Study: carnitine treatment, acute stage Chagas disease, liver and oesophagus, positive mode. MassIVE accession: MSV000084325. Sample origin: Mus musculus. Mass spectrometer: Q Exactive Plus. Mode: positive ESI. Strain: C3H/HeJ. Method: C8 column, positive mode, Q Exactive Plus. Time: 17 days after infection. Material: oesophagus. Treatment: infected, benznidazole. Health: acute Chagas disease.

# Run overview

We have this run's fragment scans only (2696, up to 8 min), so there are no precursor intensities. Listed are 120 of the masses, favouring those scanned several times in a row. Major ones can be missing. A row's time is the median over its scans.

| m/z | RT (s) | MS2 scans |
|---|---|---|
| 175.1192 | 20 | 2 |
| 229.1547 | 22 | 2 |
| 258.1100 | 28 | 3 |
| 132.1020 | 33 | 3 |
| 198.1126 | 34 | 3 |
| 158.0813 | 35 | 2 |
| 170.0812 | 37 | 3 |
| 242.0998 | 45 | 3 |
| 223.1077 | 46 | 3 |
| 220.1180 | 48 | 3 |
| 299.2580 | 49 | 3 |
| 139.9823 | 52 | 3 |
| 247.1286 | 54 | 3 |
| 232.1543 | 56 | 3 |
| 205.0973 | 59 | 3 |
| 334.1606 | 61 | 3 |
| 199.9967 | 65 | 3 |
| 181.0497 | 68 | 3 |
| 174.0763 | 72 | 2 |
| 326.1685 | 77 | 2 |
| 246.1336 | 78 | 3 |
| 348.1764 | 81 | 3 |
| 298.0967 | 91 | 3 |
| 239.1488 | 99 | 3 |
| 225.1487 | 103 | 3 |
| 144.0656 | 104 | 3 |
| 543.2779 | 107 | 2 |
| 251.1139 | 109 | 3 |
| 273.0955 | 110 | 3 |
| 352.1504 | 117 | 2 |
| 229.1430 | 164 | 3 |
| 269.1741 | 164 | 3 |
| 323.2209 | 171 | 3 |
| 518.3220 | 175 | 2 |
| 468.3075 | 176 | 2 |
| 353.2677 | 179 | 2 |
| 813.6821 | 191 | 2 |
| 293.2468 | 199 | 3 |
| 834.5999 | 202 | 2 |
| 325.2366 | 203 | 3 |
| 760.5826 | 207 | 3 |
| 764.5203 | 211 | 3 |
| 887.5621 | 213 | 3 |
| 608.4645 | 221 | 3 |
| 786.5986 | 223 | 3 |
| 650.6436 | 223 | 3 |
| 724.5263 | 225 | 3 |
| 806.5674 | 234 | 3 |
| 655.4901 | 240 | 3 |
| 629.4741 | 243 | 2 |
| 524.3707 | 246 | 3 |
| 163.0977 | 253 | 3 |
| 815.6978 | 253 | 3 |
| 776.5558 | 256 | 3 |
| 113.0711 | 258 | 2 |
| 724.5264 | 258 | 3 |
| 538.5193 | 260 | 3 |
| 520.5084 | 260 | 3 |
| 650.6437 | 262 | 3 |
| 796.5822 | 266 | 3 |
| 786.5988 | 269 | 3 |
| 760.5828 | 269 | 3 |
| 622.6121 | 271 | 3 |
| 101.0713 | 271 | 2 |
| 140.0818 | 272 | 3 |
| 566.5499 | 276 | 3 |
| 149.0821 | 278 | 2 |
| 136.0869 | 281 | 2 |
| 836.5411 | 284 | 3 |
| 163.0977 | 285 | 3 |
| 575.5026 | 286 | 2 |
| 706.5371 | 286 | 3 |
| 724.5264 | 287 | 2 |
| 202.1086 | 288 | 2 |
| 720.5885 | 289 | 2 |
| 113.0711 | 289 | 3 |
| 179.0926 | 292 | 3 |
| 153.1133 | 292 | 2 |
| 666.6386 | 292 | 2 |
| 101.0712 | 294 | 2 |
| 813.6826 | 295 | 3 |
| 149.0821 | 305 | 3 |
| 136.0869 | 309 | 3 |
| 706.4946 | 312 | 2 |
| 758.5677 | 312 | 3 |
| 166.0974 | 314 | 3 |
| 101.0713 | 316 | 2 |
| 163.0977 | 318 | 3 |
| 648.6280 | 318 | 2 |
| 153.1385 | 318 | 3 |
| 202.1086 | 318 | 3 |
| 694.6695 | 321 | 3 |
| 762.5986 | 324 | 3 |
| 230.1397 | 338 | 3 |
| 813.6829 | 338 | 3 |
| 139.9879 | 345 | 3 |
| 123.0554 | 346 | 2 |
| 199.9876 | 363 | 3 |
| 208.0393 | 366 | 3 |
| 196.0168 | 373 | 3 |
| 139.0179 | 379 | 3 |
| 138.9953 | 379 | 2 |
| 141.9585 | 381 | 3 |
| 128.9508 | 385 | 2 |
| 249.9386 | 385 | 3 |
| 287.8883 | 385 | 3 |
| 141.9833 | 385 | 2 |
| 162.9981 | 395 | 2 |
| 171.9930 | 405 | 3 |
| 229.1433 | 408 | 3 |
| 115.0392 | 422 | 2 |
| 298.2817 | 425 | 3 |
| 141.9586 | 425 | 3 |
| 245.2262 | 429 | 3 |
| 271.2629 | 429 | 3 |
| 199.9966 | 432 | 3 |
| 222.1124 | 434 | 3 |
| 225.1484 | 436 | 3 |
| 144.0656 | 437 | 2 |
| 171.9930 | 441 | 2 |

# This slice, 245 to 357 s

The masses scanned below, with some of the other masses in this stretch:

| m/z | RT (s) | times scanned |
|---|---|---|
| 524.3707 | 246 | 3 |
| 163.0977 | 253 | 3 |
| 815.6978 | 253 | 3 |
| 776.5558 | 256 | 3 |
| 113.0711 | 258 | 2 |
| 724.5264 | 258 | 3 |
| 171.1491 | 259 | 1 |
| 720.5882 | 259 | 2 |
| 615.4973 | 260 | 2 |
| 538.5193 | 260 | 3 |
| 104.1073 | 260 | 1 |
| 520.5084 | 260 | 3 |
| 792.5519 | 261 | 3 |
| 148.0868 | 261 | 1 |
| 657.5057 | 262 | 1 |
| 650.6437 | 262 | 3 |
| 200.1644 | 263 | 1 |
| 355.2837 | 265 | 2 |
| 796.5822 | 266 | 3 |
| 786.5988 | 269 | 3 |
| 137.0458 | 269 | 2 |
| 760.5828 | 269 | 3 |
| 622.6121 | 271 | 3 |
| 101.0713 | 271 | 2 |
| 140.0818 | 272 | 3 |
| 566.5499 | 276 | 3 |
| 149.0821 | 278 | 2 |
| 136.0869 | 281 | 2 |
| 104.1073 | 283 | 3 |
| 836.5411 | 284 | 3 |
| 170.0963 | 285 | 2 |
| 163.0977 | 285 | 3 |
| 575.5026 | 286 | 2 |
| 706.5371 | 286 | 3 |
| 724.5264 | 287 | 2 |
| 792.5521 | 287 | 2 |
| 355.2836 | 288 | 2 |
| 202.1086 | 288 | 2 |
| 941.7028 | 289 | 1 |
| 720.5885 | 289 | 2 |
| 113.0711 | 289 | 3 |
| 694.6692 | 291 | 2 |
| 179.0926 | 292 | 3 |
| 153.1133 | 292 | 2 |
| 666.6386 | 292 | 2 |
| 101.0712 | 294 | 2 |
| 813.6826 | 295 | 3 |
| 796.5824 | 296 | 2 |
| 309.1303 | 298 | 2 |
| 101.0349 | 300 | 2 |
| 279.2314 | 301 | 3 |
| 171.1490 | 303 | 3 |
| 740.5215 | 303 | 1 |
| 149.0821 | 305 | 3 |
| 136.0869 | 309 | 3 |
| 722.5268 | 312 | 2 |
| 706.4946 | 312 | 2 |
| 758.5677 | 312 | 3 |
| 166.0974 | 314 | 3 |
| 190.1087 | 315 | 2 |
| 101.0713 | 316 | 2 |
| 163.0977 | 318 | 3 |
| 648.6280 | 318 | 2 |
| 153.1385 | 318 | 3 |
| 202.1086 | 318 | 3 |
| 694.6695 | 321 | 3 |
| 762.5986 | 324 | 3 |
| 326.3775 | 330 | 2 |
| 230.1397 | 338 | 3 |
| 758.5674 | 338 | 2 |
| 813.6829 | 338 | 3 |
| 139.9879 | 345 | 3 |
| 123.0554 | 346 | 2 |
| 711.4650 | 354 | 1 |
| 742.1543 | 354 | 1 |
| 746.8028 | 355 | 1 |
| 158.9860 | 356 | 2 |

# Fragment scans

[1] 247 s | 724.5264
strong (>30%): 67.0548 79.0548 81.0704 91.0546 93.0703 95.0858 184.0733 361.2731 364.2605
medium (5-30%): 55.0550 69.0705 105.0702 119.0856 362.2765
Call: Ion formula C41H75NO7P+; adduct and structure open. Estimated probability 1.00. Class: Glycerophospholipids.
Fragment ions: 55.0550 = C4H7+; 67.0548 = C5H7+; 69.0705 = C5H9+; 79.0548 = C6H7+; 81.0704 = C6H9+; 91.0546 = C7H7+; 93.0703 = C7H9+; 95.0858 = C7H11+; 105.0702 = C8H9+; 119.0856 = C9H11+; 184.0733 = C5H15NO4P+; 361.2731 = C23H37O3+; 364.2605 = C18H39NO4P+

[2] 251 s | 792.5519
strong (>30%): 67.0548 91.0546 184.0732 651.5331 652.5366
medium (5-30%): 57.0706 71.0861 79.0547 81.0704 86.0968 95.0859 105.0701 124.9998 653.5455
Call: Ion formula C45H79NO8P+; adduct and structure open. Estimated probability 0.99. Class: Glycerophospholipids.
Fragment ions: 57.0706 = C4H9+; 67.0548 = C5H7+; 71.0861 = C5H11+; 79.0547 = C6H7+; 81.0704 = C6H9+; 86.0968 = C5H12N+; 91.0546 = C7H7+; 95.0859 = C7H11+; 105.0701 = C8H9+; 124.9998 = C2H6O4P+; 184.0732 = C5H15NO4P+

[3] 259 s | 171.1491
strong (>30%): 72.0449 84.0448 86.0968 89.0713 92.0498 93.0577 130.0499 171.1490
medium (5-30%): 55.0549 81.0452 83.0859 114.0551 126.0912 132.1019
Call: Likely formula C9H18N2O ([M+H]+, ion C9H19N2O+). Estimated probability 0.87.
Fragment ions: 55.0549 = C4H7+ (loss of C5H12N2O); 72.0449 = C3H6NO+ (loss of C6H13N); 81.0452 = C4H5N2+; 83.0859 = C6H11+ (loss of C3H8N2O); 84.0448 = C4H6NO+ (loss of C5H13N); 86.0968 = C5H12N+ (loss of C4H7NO); 89.0713 = C3H9N2O+ (loss of C6H10); 92.0498 = C6H6N+; 93.0577 = C6H7N+•; 126.0912 = C7H12NO+ (loss of C2H7N); 171.1490 = C9H19N2O+ (precursor)
Ranked candidates for C9H18N2O [M+H]+: 3-Cyclohexyl-1,1-dimethylurea, CN(C)C(=O)NC1CCCCC1 (0.35); not listed (0.65)

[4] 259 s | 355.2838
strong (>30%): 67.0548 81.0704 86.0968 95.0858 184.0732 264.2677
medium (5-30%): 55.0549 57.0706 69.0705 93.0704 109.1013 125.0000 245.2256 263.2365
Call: Fragments with one fitting formula: 109.1013 C8H13+, 95.0858 C7H11+, 93.0704 C7H9+, 86.0968 C5H12N+, 81.0704 C6H9+, 69.0705 C5H9+, 67.0548 C5H7+, 57.0706 C4H9+, 55.0549 C4H7+.

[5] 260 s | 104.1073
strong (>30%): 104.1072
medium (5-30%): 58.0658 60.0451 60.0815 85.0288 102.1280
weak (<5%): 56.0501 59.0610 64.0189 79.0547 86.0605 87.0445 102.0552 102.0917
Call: Best ion formula, uncertain: C5H14NO+. Possibly formed in the source. Estimated probability 0.83.
Fragment ions: 56.0501 = C3H6N+; 58.0658 = C3H8N+ (loss of C2H6O); 60.0451 = C2H6NO+ (loss of C3H8); 60.0815 = C3H10N+ (loss of C2H4O); 104.1072 = C5H14NO+ (precursor)

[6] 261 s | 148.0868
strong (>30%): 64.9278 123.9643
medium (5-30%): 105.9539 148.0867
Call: Best ion formula, uncertain: C8H10N3+. Some main peaks are unassigned, so the spectrum may be mixed.

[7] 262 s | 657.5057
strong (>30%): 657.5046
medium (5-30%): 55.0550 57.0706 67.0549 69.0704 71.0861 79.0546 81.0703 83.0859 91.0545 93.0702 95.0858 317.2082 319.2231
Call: Best ion formula, uncertain: C39H70NaO6+.
Fragment ions: 55.0550 = C4H7+; 57.0706 = C4H9+; 67.0549 = C5H7+; 69.0704 = C5H9+; 71.0861 = C5H11+; 79.0546 = C6H7+; 81.0703 = C6H9+; 83.0859 = C6H11+; 91.0545 = C7H7+; 93.0702 = C7H9+; 95.0858 = C7H11+; 317.2082 = C18H30NaO3+; 657.5046 = C39H70NaO6+ (precursor)

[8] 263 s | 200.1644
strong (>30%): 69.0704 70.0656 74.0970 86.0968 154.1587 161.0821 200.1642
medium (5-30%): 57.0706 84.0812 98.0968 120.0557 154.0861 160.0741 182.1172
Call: Likely formula C11H21NO2 ([M+H]+, ion C11H22NO2+). Estimated probability 0.75.
Fragment ions: 57.0706 = C4H9+ (loss of C7H13NO2); 69.0704 = C5H9+ (loss of C6H13NO2); 70.0656 = C4H8N+ (loss of C7H14O2); 74.0970 = C4H12N+ (loss of C7H10O2); 84.0812 = C5H10N+ (loss of C6H12O2); 86.0968 = C5H12N+ (loss of C6H10O2); 98.0968 = C6H12N+ (loss of C5H10O2); 154.1587 = C10H20N+ (loss of CH2O2); 200.1642 = C11H22NO2+ (precursor)

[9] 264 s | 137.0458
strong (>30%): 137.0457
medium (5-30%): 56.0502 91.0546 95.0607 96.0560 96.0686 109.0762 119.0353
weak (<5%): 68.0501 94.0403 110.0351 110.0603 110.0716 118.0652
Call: Likely formula C5H4N4O ([M+H]+, ion C5H5N4O+).

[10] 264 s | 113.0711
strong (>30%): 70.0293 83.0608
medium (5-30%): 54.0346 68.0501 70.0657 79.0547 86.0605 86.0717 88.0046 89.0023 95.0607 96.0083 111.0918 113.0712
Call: Likely formula C5H8N2O ([M+H]+, ion C5H9N2O+). Estimated probability 0.86.
Fragment ions: 54.0346 = C3H4N+ (loss of C2H5NO); 68.0501 = C4H6N+ (loss of CH3NO); 70.0293 = C3H4NO+ (loss of C2H5N); 70.0657 = C4H8N+ (loss of HNCO); 83.0608 = C4H7N2+ (loss of CH2O); 86.0605 = C4H8NO+ (loss of HCN); 95.0607 = C5H7N2+ (loss of H2O); 113.0712 = C5H9N2O+ (precursor)

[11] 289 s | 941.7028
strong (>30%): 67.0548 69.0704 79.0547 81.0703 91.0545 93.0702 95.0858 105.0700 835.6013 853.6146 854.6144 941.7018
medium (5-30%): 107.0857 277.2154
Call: Best ion formula, uncertain: C55H98NaO10+. This spectrum alone may not be enough to confirm it. Estimated probability 0.51.
Fragment ions: 67.0548 = C5H7+; 69.0704 = C5H9+; 79.0547 = C6H7+; 81.0703 = C6H9+; 91.0545 = C7H7+; 93.0702 = C7H9+; 95.0858 = C7H11+; 105.0700 = C8H9+; 107.0857 = C8H11+; 277.2154 = C16H30NaO2+; 853.6146 = C50H86NaO9+ (loss of C5H12O); 941.7018 = C55H98NaO10+ (precursor)

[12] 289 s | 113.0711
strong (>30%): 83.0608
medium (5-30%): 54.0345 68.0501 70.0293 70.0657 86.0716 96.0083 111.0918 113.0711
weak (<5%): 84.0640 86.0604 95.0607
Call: Likely formula C5H8N2O ([M+H]+, ion C5H9N2O+). Estimated probability 0.88.
Fragment ions: 54.0345 = C3H4N+ (loss of C2H5NO); 68.0501 = C4H6N+ (loss of CH3NO); 70.0293 = C3H4NO+ (loss of C2H5N); 70.0657 = C4H8N+ (loss of HNCO); 83.0608 = C4H7N2+ (loss of CH2O); 86.0604 = C4H8NO+ (loss of HCN); 95.0607 = C5H7N2+ (loss of H2O); 113.0711 = C5H9N2O+ (precursor)

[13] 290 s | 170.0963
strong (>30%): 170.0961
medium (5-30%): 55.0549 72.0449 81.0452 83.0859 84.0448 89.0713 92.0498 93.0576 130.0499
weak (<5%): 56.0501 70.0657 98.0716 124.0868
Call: Ion formula C12H12N+; adduct and structure open.

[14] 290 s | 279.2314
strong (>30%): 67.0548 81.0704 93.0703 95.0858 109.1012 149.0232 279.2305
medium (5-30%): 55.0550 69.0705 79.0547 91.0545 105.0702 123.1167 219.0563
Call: Tentatively the lipid FA 18:2;O (C18H32O3, [M+H-H2O]+). Estimated probability 0.54.
Fragment ions: 55.0550 = C4H7+; 67.0548 = C5H7+; 69.0705 = C5H9+; 79.0547 = C6H7+; 81.0704 = C6H9+ (loss of C12H22O2); 91.0545 = C7H7+ (loss of C11H24O2); 93.0703 = C7H9+ (loss of C11H22O2); 95.0858 = C7H11+ (loss of C11H20O2); 105.0702 = C8H9+ (loss of C10H22O2); 109.1012 = C8H13+ (loss of C10H18O2); 123.1167 = C9H15+ (loss of C9H16O2); 279.2305 = C18H31O2+ (precursor)

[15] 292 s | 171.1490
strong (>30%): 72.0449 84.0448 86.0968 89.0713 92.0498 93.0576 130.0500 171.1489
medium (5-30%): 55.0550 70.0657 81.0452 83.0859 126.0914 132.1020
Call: Likely formula C9H18N2O ([M+H]+, ion C9H19N2O+). Estimated probability 0.87.
Fragment ions: 55.0550 = C4H7+ (loss of C5H12N2O); 70.0657 = C4H8N+ (loss of C5H11NO); 72.0449 = C3H6NO+ (loss of C6H13N); 81.0452 = C4H5N2+; 83.0859 = C6H11+ (loss of C3H8N2O); 84.0448 = C4H6NO+ (loss of C5H13N); 86.0968 = C5H12N+ (loss of C4H7NO); 89.0713 = C3H9N2O+ (loss of C6H10); 92.0498 = C6H6N+; 93.0576 = C6H7N+•; 126.0914 = C7H12NO+ (loss of C2H7N); 171.1489 = C9H19N2O+ (precursor)
Ranked candidates for C9H18N2O [M+H]+: 3-Cyclohexyl-1,1-dimethylurea, CN(C)C(=O)NC1CCCCC1 (0.35); not listed (0.65)

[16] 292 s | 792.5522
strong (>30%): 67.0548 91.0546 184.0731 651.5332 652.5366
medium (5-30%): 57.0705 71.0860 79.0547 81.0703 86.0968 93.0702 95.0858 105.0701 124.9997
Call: Best ion formula, uncertain: C45H79NO8P+. Estimated probability 0.85. Class: Glycerophospholipids.
Fragment ions: 57.0705 = C4H9+; 67.0548 = C5H7+; 71.0860 = C5H11+; 79.0547 = C6H7+; 81.0703 = C6H9+; 86.0968 = C5H12N+; 91.0546 = C7H7+; 93.0702 = C7H9+; 95.0858 = C7H11+; 105.0701 = C8H9+; 124.9997 = C2H6O4P+; 184.0731 = C5H15NO4P+

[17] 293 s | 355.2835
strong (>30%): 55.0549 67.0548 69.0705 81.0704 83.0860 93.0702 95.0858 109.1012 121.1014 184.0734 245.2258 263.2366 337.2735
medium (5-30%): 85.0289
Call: Mass differences fit H2O to 337.2735. Fragments with one fitting formula: 109.1012 C8H13+, 95.0858 C7H11+, 93.0702 C7H9+, 85.0289 C4H5O2+, 83.0860 C6H11+, 81.0704 C6H9+, 69.0705 C5H9+, 67.0548 C5H7+, 55.0549 C4H7+.

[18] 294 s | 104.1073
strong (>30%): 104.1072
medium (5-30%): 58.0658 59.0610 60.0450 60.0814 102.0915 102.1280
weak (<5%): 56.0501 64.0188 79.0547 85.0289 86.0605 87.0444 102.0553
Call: Best ion formula, uncertain: C5H14NO+. Estimated probability 0.83.
Fragment ions: 56.0501 = C3H6N+; 58.0658 = C3H8N+ (loss of C2H6O); 60.0450 = C2H6NO+ (loss of C3H8); 60.0814 = C3H10N+ (loss of C2H4O); 104.1072 = C5H14NO+ (precursor)

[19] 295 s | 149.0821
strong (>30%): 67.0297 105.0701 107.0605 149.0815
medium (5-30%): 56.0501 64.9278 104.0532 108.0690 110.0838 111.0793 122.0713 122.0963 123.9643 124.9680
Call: Likely formula C7H8N4 ([M+H]+, ion C7H9N4+).

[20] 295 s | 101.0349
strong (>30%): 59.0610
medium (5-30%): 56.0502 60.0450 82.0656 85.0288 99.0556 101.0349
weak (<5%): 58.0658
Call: Likely formula C3H4N2O2 ([M+H]+, ion C3H5N2O2+). Some main peaks are unassigned, so the spectrum may be mixed.

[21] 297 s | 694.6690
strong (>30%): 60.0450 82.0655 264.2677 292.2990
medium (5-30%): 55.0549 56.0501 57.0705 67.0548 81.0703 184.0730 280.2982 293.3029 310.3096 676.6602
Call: Ion formula C44H88NO4+; adduct and structure open.

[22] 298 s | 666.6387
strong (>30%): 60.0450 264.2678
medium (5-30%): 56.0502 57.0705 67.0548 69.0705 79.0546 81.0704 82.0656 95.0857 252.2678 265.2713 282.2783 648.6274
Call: Ion formula C42H84NO4+; adduct and structure open.

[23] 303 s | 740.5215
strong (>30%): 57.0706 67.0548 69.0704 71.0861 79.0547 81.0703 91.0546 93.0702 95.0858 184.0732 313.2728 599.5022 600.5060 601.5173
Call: Best ion formula, uncertain: C41H75NO8P+. Estimated probability 0.89. Class: Glycerophospholipids.
Fragment ions: 57.0706 = C4H9+; 67.0548 = C5H7+; 69.0704 = C5H9+; 71.0861 = C5H11+; 79.0547 = C6H7+; 81.0703 = C6H9+; 91.0546 = C7H7+; 93.0702 = C7H9+; 95.0858 = C7H11+; 184.0732 = C5H15NO4P+; 599.5022 = C39H67O4+ (loss of C2H8NO4P)

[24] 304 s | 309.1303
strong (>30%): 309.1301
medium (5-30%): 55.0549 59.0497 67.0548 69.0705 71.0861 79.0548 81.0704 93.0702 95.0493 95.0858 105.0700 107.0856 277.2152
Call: Likely formula C14H22O6 ([M+Na]+, ion C14H22NaO6+). A better scan would help confirm this. Estimated probability 0.70.
Fragment ions: 55.0549 = C4H7+; 59.0497 = C3H7O+; 67.0548 = C5H7+; 69.0705 = C5H9+; 71.0861 = C5H11+; 79.0548 = C6H7+; 81.0704 = C6H9+; 93.0702 = C7H9+; 95.0493 = C6H7O+; 95.0858 = C7H11+; 105.0700 = C8H9+; 107.0856 = C8H11+; 309.1301 = C14H22NaO6+ (precursor)

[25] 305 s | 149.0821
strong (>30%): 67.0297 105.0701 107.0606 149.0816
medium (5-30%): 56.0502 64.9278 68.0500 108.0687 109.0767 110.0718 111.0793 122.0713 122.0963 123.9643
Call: Likely formula C7H8N4 ([M+H]+, ion C7H9N4+). Estimated probability 0.83.
Fragment ions: 56.0502 = C3H6N+ (loss of C4H3N3); 67.0297 = C3H3N2+ (loss of C4H6N2); 68.0500 = C4H6N+ (loss of C3H3N3); 107.0606 = C6H7N2+ (loss of CH2N2); 108.0687 = C6H8N2+•; 109.0767 = C6H9N2+ (loss of CN2); 110.0718 = C5H8N3+ (loss of C2HN); 122.0713 = C6H8N3+ (loss of HCN); 149.0816 = C7H9N4+ (precursor)
Ranked candidates for C7H8N4 [M+H]+: (4,6-Dimethylpyrimidin-2-yl)cyanamide, Cc1cc(C)nc(NC#N)n1 (0.12); 5,7-dimethyl-[1,2,4]triazolo[1,5-a]pyrimidine, Cc1cc(C)n2ncnc2n1 (0.05); (2,6-dimethylpyrimidin-4-yl)cyanamide, Cc1cc(NC#N)nc(C)n1 (0.04); not listed (0.79)

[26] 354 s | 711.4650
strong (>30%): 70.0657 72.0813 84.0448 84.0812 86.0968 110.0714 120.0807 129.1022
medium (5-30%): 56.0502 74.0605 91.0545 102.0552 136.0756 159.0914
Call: Fragments with one fitting formula: 159.0914 C10H11N2+, 120.0807 C8H10N+, 110.0714 C5H8N3+, 102.0552 C4H8NO2+, 91.0545 C7H7+, 86.0968 C5H12N+, 84.0812 C5H10N+, 84.0448 C4H6NO+, 74.0605 C3H8NO+, 72.0813 C4H10N+, 70.0657 C4H8N+, 56.0502 C3H6N+. Possible markers: 120.0807 (phenylalanine immonium), 110.0714 (histidine immonium), 84.0812 (lysine or pipecolate immonium).

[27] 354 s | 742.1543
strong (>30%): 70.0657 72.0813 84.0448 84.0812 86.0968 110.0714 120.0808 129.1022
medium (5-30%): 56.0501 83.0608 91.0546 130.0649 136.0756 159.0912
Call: Fragments with one fitting formula: 130.0649 C9H8N+, 120.0808 C8H10N+, 110.0714 C5H8N3+, 91.0546 C7H7+, 86.0968 C5H12N+, 84.0812 C5H10N+, 84.0448 C4H6NO+, 83.0608 C4H7N2+, 72.0813 C4H10N+, 70.0657 C4H8N+, 56.0501 C3H6N+. Possible markers: 120.0808 (phenylalanine immonium), 110.0714 (histidine immonium), 84.0812 (lysine or pipecolate immonium).

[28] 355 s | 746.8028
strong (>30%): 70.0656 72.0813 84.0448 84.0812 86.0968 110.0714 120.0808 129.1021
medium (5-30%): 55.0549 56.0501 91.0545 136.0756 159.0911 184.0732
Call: Fragments with one fitting formula: 120.0808 C8H10N+, 110.0714 C5H8N3+, 91.0545 C7H7+, 86.0968 C5H12N+, 84.0812 C5H10N+, 84.0448 C4H6NO+, 72.0813 C4H10N+, 70.0656 C4H8N+, 56.0501 C3H6N+, 55.0549 C4H7+. Possible markers: 120.0808 (phenylalanine immonium), 110.0714 (histidine immonium), 84.0812 (lysine or pipecolate immonium).

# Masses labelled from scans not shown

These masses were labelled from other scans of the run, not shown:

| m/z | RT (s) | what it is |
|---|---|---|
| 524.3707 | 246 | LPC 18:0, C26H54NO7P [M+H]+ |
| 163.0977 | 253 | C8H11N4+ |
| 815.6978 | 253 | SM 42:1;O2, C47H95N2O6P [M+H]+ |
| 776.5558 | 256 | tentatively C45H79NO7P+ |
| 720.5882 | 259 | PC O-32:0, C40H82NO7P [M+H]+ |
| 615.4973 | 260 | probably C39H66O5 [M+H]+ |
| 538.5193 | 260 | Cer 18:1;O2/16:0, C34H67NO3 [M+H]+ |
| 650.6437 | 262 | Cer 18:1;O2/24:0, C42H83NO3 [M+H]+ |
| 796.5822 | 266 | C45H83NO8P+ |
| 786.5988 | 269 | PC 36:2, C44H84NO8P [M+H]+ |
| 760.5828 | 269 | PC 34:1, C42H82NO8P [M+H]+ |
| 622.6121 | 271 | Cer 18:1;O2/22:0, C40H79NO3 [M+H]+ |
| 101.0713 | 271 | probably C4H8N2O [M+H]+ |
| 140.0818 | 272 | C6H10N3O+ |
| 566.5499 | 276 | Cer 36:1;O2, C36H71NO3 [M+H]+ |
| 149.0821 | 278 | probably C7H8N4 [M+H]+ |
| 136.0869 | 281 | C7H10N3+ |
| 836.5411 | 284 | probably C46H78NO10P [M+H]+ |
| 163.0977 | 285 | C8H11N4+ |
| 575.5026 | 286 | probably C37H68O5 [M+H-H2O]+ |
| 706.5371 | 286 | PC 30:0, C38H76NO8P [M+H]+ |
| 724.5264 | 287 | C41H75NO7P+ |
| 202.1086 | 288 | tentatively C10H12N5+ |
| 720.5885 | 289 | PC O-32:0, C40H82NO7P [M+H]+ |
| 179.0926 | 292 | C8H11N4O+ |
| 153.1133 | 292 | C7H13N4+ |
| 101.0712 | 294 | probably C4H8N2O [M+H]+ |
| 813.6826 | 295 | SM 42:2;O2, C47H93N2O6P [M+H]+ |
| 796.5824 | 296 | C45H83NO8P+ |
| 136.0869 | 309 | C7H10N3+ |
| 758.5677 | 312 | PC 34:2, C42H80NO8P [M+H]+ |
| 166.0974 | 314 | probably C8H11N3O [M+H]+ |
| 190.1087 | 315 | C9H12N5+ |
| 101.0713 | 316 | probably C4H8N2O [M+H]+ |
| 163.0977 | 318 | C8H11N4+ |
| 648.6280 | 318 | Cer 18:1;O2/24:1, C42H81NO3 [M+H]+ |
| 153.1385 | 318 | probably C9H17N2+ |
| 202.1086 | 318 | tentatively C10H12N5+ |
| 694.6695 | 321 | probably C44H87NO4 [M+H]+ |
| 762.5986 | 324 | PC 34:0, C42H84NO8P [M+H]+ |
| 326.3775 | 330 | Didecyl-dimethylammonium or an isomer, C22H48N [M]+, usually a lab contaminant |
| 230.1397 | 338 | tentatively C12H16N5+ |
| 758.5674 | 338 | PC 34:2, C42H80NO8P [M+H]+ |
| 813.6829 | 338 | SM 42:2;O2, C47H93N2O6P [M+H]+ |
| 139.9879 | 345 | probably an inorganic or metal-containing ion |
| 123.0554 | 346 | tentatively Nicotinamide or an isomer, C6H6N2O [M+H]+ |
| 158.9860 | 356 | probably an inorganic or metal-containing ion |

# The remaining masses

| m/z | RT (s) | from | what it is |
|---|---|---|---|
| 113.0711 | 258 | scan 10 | probably C5H8N2O [M+H]+ |
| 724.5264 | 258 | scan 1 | C41H75NO7P+ |
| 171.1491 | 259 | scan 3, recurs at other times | probably C9H18N2O [M+H]+ (perhaps background, or a peak's tail) |
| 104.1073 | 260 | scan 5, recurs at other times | tentatively C5H14NO+ (perhaps background, or a peak's tail) |
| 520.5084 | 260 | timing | probably [M+H-H2O]+ of the molecule that gives 538.5193 (Cer 18:1;O2/16:0) |
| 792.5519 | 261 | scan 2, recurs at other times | C45H79NO8P+ (perhaps background, or a peak's tail) |
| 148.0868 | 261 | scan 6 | tentatively C8H10N3+ (the spectrum may be mixed) |
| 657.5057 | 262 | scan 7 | tentatively C39H70NaO6+ |
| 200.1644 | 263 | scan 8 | probably C11H21NO2 [M+H]+ |
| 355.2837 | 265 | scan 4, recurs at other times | no label (perhaps background, or a peak's tail) |
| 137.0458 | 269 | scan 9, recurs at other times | probably C5H4N4O [M+H]+ (perhaps background, or a peak's tail) |
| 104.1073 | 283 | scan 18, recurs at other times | tentatively C5H14NO+ (perhaps background, or a peak's tail) |
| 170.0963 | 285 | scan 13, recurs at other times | probably C12H12N+ (perhaps background, or a peak's tail) |
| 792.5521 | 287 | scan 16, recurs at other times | tentatively C45H79NO8P+ (perhaps background, or a peak's tail) |
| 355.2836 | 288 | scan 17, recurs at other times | no label (perhaps background, or a peak's tail) |
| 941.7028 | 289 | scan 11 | tentatively C55H98NaO10+ |
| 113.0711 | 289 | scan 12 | probably C5H8N2O [M+H]+ |
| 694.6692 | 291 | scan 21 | probably C44H88NO4+ |
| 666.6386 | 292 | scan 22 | probably C42H84NO4+ |
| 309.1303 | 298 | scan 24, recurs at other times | probably C14H22O6 [M+Na]+ (perhaps background, or a peak's tail) |
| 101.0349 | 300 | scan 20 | probably C3H4N2O2 [M+H]+ (the spectrum may be mixed) |
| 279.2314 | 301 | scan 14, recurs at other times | tentatively FA 18:2;O, C18H32O3 [M+H-H2O]+ (perhaps background, or a peak's tail) |
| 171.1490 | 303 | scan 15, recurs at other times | probably C9H18N2O [M+H]+ (perhaps background, or a peak's tail) |
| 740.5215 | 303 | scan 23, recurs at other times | tentatively C41H75NO8P+ (perhaps background, or a peak's tail) |
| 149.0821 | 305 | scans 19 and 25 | probably C7H8N4 [M+H]+ |
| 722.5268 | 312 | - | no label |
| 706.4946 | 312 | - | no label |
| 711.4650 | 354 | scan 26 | no label |
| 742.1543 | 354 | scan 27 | no label |
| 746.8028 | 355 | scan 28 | no label |

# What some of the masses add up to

- At 260 s, 2 masses probably come from one molecule, Cer 18:1;O2/16:0 (C34H67NO3): 538.5193 [M+H]+ and 520.5084 [M+H-H2O]+.